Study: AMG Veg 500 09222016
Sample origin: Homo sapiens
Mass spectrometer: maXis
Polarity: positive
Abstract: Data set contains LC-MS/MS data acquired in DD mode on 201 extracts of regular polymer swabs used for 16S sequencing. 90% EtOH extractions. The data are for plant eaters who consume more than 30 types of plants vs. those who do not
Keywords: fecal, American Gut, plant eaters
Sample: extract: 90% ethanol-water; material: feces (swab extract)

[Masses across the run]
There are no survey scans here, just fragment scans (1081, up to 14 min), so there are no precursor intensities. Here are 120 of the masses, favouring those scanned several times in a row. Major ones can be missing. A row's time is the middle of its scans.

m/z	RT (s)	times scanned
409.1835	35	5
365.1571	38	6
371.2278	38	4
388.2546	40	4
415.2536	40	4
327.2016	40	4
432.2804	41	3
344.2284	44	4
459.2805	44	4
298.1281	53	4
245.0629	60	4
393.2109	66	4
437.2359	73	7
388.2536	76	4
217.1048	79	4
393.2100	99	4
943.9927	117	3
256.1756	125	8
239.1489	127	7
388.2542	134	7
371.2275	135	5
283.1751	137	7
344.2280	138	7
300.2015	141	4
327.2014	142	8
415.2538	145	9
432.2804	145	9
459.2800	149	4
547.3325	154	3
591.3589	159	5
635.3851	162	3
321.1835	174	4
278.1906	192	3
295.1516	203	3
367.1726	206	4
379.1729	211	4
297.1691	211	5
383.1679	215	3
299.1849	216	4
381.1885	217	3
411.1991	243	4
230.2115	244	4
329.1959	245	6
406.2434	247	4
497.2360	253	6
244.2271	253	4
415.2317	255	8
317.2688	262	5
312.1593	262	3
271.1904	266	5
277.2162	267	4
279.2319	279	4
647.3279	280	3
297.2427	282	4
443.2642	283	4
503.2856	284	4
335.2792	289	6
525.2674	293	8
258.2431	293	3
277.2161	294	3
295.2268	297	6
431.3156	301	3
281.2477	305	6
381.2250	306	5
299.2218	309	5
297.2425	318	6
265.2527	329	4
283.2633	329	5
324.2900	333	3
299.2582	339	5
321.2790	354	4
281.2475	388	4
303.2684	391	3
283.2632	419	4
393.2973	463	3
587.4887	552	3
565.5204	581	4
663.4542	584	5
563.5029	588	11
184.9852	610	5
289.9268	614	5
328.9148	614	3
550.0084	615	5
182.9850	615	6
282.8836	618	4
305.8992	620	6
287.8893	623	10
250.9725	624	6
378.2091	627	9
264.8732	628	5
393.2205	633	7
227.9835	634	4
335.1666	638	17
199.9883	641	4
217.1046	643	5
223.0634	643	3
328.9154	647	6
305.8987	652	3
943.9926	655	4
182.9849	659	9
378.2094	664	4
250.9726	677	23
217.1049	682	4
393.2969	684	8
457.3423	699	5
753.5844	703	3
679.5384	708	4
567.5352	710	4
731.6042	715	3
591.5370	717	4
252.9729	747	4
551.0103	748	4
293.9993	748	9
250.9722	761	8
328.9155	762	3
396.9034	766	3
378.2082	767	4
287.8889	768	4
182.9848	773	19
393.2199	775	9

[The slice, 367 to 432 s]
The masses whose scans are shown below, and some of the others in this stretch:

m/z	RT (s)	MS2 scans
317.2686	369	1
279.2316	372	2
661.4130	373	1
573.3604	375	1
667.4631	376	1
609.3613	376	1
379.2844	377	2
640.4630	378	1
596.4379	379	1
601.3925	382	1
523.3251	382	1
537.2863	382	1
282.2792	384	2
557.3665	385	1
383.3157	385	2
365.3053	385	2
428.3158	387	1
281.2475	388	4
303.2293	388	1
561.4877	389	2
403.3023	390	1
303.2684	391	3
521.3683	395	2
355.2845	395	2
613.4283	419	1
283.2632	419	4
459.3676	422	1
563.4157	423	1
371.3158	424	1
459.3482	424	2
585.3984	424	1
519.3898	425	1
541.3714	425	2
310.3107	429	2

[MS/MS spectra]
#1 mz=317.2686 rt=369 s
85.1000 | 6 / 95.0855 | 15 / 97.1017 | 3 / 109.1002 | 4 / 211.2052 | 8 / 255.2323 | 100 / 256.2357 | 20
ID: Best ion formula, uncertain: C18H37O4+. The call may need more than this one scan.

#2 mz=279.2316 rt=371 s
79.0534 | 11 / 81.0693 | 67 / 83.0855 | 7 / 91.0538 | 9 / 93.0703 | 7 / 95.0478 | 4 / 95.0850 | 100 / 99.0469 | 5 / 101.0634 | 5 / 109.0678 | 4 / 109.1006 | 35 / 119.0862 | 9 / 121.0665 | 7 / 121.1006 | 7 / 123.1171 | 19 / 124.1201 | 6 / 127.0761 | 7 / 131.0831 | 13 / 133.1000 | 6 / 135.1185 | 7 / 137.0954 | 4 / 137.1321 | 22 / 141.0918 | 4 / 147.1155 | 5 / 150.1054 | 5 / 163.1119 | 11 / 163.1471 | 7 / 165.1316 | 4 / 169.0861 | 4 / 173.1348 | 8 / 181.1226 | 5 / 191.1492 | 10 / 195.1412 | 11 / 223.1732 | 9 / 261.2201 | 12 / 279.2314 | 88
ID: Likely the lipid FA 18:3 (C18H30O2, [M+H]+). (p = 0.80).
Peak assignments:
  m/z 279.2314 precursor
  m/z 261.2201 C18H29O+ loss of H2O
  m/z 181.1226 C11H17O2+ loss of C7H14
  m/z 163.1471 C12H19+ loss of C6H12O2
  m/z 163.1119 C11H15O+ loss of C7H16O
  m/z 147.1155 C11H15+ loss of C7H16O2
  m/z 137.1321 C10H17+ loss of C8H14O2
  m/z 137.0954 C9H13O+ loss of C9H18O
  m/z 133.1000 C10H13+ loss of C8H18O2
  m/z 123.1171 C9H15+ loss of C9H16O2
  m/z 121.1006 C9H13+ loss of C9H18O2
  m/z 109.1006 C8H13+ loss of C10H18O2
  m/z 95.0850 C7H11+ loss of C11H20O2
  m/z 95.0478 C6H7O+ loss of C12H24O
  m/z 93.0703 C7H9+ loss of C11H22O2
  m/z 91.0538 C7H7+ loss of C11H24O2
  m/z 83.0855 C6H11+ loss of C12H20O2
  m/z 81.0693 C6H9+ loss of C12H22O2
  m/z 79.0534 C6H7+

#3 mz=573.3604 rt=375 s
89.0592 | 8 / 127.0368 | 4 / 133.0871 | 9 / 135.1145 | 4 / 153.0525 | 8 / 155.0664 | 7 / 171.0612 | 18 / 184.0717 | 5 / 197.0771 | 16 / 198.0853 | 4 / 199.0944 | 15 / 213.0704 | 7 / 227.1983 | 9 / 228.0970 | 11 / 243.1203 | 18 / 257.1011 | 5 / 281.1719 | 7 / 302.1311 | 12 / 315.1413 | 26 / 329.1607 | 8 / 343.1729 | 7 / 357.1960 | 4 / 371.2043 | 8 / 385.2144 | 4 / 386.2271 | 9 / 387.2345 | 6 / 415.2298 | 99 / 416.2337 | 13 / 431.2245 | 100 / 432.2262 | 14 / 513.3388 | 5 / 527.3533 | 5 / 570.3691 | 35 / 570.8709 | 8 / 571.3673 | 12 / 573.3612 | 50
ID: Likely formula C28H54O10 ([M+Na]+, ion C28H54NaO10+). (p = 0.85).
Peak assignments:
  m/z 573.3612 precursor
  m/z 527.3533 C27H52NaO8+ loss of CH2O2
  m/z 513.3388 C26H50NaO8+ loss of C2H4O2
  m/z 431.2245 C19H36NaO9+ loss of C9H18O
  m/z 415.2298 C19H36NaO8+ loss of C9H18O2
  m/z 387.2345 C18H36NaO7+ loss of C10H18O3
  m/z 281.1719 C14H26NaO4+
  m/z 257.1011 C12H17O6+
  m/z 243.1203 C10H20NaO5+
  m/z 197.0771 C8H14NaO4+
  m/z 171.0612 C6H12NaO4+
  m/z 155.0664 C6H12NaO3+
  m/z 153.0525 C6H10NaO3+
  m/z 127.0368 C4H8NaO3+
  m/z 89.0592 C4H9O2+
Possible structures for C28H54O10 [M+Na]+ (probability):
  0.22 CCCCCCCCC1OOC(CCCCCCCC(=O)OCCOCCOCCOCCOCCO)O1 (in silico)
  0.78 none of these

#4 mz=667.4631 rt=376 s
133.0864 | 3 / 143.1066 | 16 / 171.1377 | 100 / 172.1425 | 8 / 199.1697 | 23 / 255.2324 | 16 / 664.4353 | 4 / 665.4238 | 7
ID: Best ion formula, uncertain: C34H67O12+. This ion alone may not settle the call. (p = 0.60).
Peak assignments:
  m/z 171.1377 C10H19O2+
  m/z 143.1066 C8H15O2+

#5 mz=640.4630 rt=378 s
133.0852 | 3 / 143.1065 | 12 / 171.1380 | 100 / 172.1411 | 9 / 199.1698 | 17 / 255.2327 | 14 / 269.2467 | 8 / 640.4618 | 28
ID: [M+NH4]+ of C32H62O11; a weak lead is CCCCCCCC(=O)OCCOCCOCCOCCOCCOCCOCCOCCOC(=O)CCCCCCC or something close to it. (p = 0.52).
Peak assignments:
  m/z 640.4618 precursor
  m/z 269.2467 C17H33O2+
  m/z 171.1380 C10H19O2+
  m/z 143.1065 C8H15O2+
Possible structures for C32H62O11 [M+NH4]+ (probability):
  0.35 CCCCCCCC(=O)OCCOCCOCCOCCOCCOCCOCCOCCOC(=O)CCCCCCC
  0.32 CCCCCCCCCC(=O)OCCOCCOCCOCCOCCOCCOCCOCCOC(=O)CCCCC
  0.33 none of these

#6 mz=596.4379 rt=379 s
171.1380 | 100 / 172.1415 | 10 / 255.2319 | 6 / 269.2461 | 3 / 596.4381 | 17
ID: [M+NH4]+ of C30H58O10; best candidate, uncertain: CCCCCCCC(=O)OCCOCCOCCOCCOCCOCCOCCOC(=O)CCCCCCC. (p = 0.50).
Peak assignments:
  m/z 596.4381 precursor
  m/z 171.1380 C10H19O2+
Possible structures for C30H58O10 [M+NH4]+ (probability):
  0.50 CCCCCCCC(=O)OCCOCCOCCOCCOCCOCCOCCOC(=O)CCCCCCC
  0.22 CCCCCCCCCC(=O)OCCOCCOCCOCCOCCOCCOCCOC(=O)CCCCC
  0.04 CCCCCCCC(=O)OCCOCCOCCOCCOCCOCCOCCOC(=O)C(CC)CCCC
  0.24 none of these

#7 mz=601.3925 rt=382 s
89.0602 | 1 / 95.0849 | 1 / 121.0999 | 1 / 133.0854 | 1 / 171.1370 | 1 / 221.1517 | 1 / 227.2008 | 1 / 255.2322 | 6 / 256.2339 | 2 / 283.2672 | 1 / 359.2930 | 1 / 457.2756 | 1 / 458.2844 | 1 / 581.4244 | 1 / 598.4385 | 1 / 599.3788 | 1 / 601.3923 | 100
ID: Comes out with scan 6, and together they fit one molecule, C30H58O10, as [M+NH4]+ there and [M+Na]+ here. So this ion is probably C30H58NaO10+.

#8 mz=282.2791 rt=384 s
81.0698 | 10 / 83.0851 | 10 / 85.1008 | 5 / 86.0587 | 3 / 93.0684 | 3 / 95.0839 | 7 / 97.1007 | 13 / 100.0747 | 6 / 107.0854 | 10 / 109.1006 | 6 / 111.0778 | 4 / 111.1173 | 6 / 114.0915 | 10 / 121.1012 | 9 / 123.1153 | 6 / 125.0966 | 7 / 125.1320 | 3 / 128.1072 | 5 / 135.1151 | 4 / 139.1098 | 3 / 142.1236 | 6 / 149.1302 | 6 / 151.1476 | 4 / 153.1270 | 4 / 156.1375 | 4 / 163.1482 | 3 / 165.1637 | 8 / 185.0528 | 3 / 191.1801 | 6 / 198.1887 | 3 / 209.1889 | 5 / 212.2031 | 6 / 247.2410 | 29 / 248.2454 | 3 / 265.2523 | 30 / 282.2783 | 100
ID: A weak lead: FA 18:1 amide, C18H35NO, [M+H]+. (p = 0.51).
Peak assignments:
  m/z 282.2783 precursor
  m/z 265.2523 C18H33O+ loss of NH3
  m/z 247.2410 C18H31+ loss of H2O + NH3
  m/z 209.1889 C14H25O+ loss of C4H11N
  m/z 165.1637 C12H21+ loss of C6H15NO
  m/z 156.1375 C9H18NO+ loss of C9H18
  m/z 153.1270 C10H17O+ loss of C8H19N
  m/z 151.1476 C11H19+ loss of C7H17NO
  m/z 128.1072 C7H14NO+ loss of C11H22
  m/z 125.1320 C9H17+ loss of C9H19NO
  m/z 121.1012 C9H13+
  m/z 114.0915 C6H12NO+ loss of C12H24
  m/z 111.1173 C8H15+ loss of C10H21NO
  m/z 109.1006 C8H13+ loss of C10H23NO
  m/z 107.0854 C8H11+
  m/z 100.0747 C5H10NO+ loss of C13H26
  m/z 97.1007 C7H13+ loss of C11H23NO
  m/z 86.0587 C4H8NO+ loss of C14H28
  m/z 85.1008 C6H13+ loss of C12H23NO
  m/z 83.0851 C6H11+ loss of C12H25NO
  m/z 81.0698 C6H9+

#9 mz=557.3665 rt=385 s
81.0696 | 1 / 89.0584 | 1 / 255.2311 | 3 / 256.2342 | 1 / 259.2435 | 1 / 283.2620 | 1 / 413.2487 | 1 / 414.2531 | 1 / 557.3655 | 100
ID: [M+Na]+ of C28H54O9; a weak lead is CCCCCCCCCCCCCCCC(=O)OCCOCCOCCOCCOCCOCC(=O)O or something close to it. This scan alone may not settle the call. (p = 0.66).
Peak assignments:
  m/z 557.3655 precursor
  m/z 413.2487 C20H38NaO7+ loss of C8H16O2
  m/z 283.2620 C18H35O2+
  m/z 255.2311 C16H31O2+
  m/z 89.0584 C4H9O2+
  m/z 81.0696 C6H9+

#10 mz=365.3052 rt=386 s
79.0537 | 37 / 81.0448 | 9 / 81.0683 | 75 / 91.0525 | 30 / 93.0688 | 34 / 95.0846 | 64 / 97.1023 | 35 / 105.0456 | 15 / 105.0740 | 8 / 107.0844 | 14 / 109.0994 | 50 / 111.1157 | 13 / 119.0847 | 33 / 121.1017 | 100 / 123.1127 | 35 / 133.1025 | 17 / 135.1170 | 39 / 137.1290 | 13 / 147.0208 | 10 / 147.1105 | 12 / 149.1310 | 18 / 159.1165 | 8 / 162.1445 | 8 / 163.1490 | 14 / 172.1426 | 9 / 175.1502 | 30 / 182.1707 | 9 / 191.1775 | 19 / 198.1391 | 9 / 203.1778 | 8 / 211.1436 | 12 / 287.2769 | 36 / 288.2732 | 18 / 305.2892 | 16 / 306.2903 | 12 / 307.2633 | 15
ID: Composition C23H41O3+; not identified further. This ion alone may not settle the call.

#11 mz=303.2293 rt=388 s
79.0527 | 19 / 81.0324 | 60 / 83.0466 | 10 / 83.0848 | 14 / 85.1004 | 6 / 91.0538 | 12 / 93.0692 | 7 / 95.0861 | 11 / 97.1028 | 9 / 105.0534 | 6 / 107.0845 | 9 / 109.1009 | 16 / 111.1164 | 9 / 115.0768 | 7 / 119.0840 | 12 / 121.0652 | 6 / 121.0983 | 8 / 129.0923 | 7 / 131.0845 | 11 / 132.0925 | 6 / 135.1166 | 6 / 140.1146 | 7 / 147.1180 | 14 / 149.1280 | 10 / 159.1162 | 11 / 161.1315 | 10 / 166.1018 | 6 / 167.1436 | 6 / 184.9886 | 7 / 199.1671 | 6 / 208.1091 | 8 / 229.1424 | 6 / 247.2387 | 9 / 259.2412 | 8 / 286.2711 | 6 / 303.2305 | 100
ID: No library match. Formula: undetermined. Fragments with one fitting formula: 161.1315 C12H17+, 159.1162 C12H15+, 149.1280 C6H17N2O2+, 135.1166 C10H15+, 131.0845 C10H11+, 111.1164 C8H15+, 109.1009 C8H13+, 93.0692 C7H9+, 91.0538 C7H7+, 85.1004 C6H13+, 83.0848 C6H11+. Often a marker: 91.0538 (benzyl or tropylium); isomers are possible.

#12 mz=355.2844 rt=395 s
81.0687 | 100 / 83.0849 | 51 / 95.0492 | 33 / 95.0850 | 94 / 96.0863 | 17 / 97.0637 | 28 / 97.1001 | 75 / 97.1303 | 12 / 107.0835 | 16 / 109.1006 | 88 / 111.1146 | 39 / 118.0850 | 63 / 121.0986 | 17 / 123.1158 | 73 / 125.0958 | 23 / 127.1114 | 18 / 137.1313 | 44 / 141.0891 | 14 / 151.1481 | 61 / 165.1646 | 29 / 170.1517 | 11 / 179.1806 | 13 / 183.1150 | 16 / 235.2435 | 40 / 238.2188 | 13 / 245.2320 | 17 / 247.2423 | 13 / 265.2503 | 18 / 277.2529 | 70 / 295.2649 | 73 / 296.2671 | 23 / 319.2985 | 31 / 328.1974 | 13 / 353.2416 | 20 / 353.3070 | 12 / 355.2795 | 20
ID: Composition C21H39O4+; not identified further.

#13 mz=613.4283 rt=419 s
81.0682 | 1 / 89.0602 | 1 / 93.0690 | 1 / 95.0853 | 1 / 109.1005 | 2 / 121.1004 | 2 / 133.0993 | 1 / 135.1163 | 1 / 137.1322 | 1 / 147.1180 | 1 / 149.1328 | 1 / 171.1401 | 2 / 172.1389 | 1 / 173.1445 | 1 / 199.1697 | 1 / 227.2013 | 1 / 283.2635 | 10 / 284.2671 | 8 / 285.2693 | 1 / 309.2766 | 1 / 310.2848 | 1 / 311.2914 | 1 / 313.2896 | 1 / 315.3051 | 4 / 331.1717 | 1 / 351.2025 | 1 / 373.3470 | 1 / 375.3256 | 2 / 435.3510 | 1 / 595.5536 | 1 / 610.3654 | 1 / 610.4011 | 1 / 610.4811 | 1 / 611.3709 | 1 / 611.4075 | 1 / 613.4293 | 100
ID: Composition C32H62NaO9+; not identified further. This scan alone may not settle the call.

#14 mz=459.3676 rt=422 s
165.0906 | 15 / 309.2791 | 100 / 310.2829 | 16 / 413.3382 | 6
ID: Likely formula C26H50O6 ([M+H]+, ion C26H51O6+).

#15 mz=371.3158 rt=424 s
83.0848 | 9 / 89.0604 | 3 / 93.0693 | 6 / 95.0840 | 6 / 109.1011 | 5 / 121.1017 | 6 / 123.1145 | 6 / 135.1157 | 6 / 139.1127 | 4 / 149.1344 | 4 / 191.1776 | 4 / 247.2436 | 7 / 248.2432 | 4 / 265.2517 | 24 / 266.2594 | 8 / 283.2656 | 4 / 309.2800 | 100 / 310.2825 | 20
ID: Composition C22H43O4+; not identified further. This scan alone may not settle the call.

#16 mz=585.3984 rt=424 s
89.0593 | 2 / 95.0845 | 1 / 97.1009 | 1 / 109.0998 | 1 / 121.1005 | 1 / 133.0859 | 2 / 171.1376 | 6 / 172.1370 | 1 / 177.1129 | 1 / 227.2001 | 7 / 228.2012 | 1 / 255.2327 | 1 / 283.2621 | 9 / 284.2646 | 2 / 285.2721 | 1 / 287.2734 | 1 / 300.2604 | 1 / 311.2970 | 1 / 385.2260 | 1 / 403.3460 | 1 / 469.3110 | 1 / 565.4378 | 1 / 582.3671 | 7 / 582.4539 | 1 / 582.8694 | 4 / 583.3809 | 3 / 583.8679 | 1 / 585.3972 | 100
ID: Best ion formula, uncertain: C30H58NaO9+. (p = 0.51).
Peak assignments:
  m/z 585.3972 precursor
  m/z 469.3110 C24H46NaO7+ loss of C6H12O2
  m/z 283.2621 C18H35O2+
  m/z 227.2001 C14H27O2+
  m/z 171.1376 C10H19O2+
  m/z 133.0859 C6H13O3+
  m/z 121.1005 C9H13+
  m/z 109.0998 C8H13+
  m/z 97.1009 C7H13+
  m/z 95.0845 C7H11+
  m/z 89.0593 C4H9O2+
Possible structures for C30H58O9 [M+Na]+ (probability):
  0.34 CCCCCCCCCC(=O)OCCOCCOCCOCCOCCOCCOC(=O)CCCCCCC
  0.66 none of these

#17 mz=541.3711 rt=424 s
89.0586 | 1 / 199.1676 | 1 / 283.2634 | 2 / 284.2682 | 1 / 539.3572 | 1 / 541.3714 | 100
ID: Composition C28H54NaO8+; not identified further. This scan alone may not settle the call.

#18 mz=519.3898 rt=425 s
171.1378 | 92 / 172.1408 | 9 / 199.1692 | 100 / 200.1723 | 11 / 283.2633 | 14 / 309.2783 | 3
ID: [M+H]+ of C28H54O8; a weak lead is CCCCCCCCCCCCCCCCCC(=O)OCCOCCOCCOCCOCC(=O)O or something close to it. This ion alone may not settle the call. (p = 0.61).
Peak assignments:
  m/z 199.1692 C12H23O2+
  m/z 171.1378 C10H19O2+

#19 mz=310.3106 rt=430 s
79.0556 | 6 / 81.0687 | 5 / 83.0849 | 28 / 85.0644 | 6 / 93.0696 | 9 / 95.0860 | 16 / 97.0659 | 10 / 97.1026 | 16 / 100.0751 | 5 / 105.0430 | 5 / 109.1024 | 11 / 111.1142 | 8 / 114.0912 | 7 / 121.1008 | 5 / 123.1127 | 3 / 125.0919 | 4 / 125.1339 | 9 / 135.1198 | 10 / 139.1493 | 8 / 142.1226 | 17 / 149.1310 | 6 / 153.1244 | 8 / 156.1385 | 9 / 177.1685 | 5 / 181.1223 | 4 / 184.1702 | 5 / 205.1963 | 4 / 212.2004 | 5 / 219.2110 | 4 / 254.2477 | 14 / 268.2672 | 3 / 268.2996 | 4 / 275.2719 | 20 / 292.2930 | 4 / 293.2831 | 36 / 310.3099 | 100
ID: Likely the lipid FA 20:1 amide (C20H39NO, [M+H]+). (p = 0.74).
Peak assignments:
  m/z 310.3099 precursor
  m/z 293.2831 C20H37O+ loss of NH3
  m/z 275.2719 C20H35+ loss of H2O + NH3
  m/z 268.2996 C18H38N+ loss of C2H2O
  m/z 254.2477 C16H32NO+ loss of C4H8
  m/z 212.2004 C13H26NO+ loss of C7H14
  m/z 156.1385 C9H18NO+ loss of C11H22
  m/z 149.1310 C11H17+
  m/z 142.1226 C8H16NO+ loss of C12H24
  m/z 121.1008 C9H13+
  m/z 114.0912 C6H12NO+ loss of C14H28
  m/z 100.0751 C5H10NO+
  m/z 95.0860 C7H11+
  m/z 93.0696 C7H9+
  m/z 85.0644 C5H9O+
  m/z 83.0849 C6H11+
  m/z 81.0687 C6H9+

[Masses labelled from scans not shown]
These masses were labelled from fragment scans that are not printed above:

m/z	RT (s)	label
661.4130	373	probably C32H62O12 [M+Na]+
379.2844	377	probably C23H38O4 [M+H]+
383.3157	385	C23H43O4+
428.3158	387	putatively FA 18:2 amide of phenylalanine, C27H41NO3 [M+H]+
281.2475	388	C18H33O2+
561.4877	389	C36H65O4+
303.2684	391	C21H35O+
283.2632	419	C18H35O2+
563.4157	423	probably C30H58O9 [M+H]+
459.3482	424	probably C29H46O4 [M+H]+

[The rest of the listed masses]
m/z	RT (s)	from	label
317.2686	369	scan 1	tentatively C18H37O4+
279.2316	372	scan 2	likely FA 18:3, C18H30O2 [M+H]+
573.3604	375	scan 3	probably C28H54O10 [M+Na]+
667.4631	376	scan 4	tentatively C34H67O12+
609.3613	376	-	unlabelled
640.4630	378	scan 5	tentatively CCCCCCCC(=O)OCCOCCOCCOCCOCCOCCOCCOCCOC(=O)CCCCCCC or an isomer, C32H62O11 [M+NH4]+, usually a lab contaminant
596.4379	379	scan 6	tentatively CCCCCCCC(=O)OCCOCCOCCOCCOCCOCCOCCOC(=O)CCCCCCC, C30H58O10 [M+NH4]+, usually a lab contaminant
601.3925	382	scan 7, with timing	probably [M+Na]+ of the molecule that gives 596.4379 (C30H58O10), usually a lab contaminant
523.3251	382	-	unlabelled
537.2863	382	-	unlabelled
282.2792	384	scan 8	tentatively FA 18:1 amide, C18H35NO [M+H]+, usually a lab contaminant
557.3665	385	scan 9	tentatively CCCCCCCCCCCCCCCC(=O)OCCOCCOCCOCCOCCOCC(=O)O or an isomer, C28H54O9 [M+Na]+, usually a lab contaminant
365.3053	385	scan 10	probably C23H41O3+
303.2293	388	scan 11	unlabelled
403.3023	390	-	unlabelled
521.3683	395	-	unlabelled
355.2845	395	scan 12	probably C21H39O4+
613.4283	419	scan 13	probably C32H62NaO9+
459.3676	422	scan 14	probably C26H50O6 [M+H]+
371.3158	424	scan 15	probably C22H43O4+
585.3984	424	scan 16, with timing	probably [M+Na]+ of the molecule that gives 563.4157 (C30H58O9)
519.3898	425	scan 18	tentatively CCCCCCCCCCCCCCCCCC(=O)OCCOCCOCCOCCOCC(=O)O or an isomer, C28H54O8 [M+H]+, usually a lab contaminant
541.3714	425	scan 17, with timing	probably [M+Na]+ of the molecule that gives 519.3898 (tentatively CCCCCCCCCCCCCCCCCC(=O)OCCOCCOCCOCCOCC(=O)O or an isomer), usually a lab contaminant
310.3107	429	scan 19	likely FA 20:1 amide, C20H39NO [M+H]+

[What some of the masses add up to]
- At 379 s, 2 masses probably come from one molecule, tentatively CCCCCCCC(=O)OCCOCCOCCOCCOCCOCCOCCOC(=O)CCCCCCC (C30H58O10), usually a lab contaminant: 596.4379 [M+NH4]+ and 601.3925 [M+Na]+.
- At 423 s, 2 masses probably come from one molecule, C30H58O9: 563.4157 [M+H]+ and 585.3984 [M+Na]+.
- At 425 s, 2 masses probably come from one molecule, tentatively CCCCCCCCCCCCCCCCCC(=O)OCCOCCOCCOCCOCC(=O)O or an isomer (C28H54O8), usually a lab contaminant: 519.3898 [M+H]+ and 541.3714 [M+Na]+.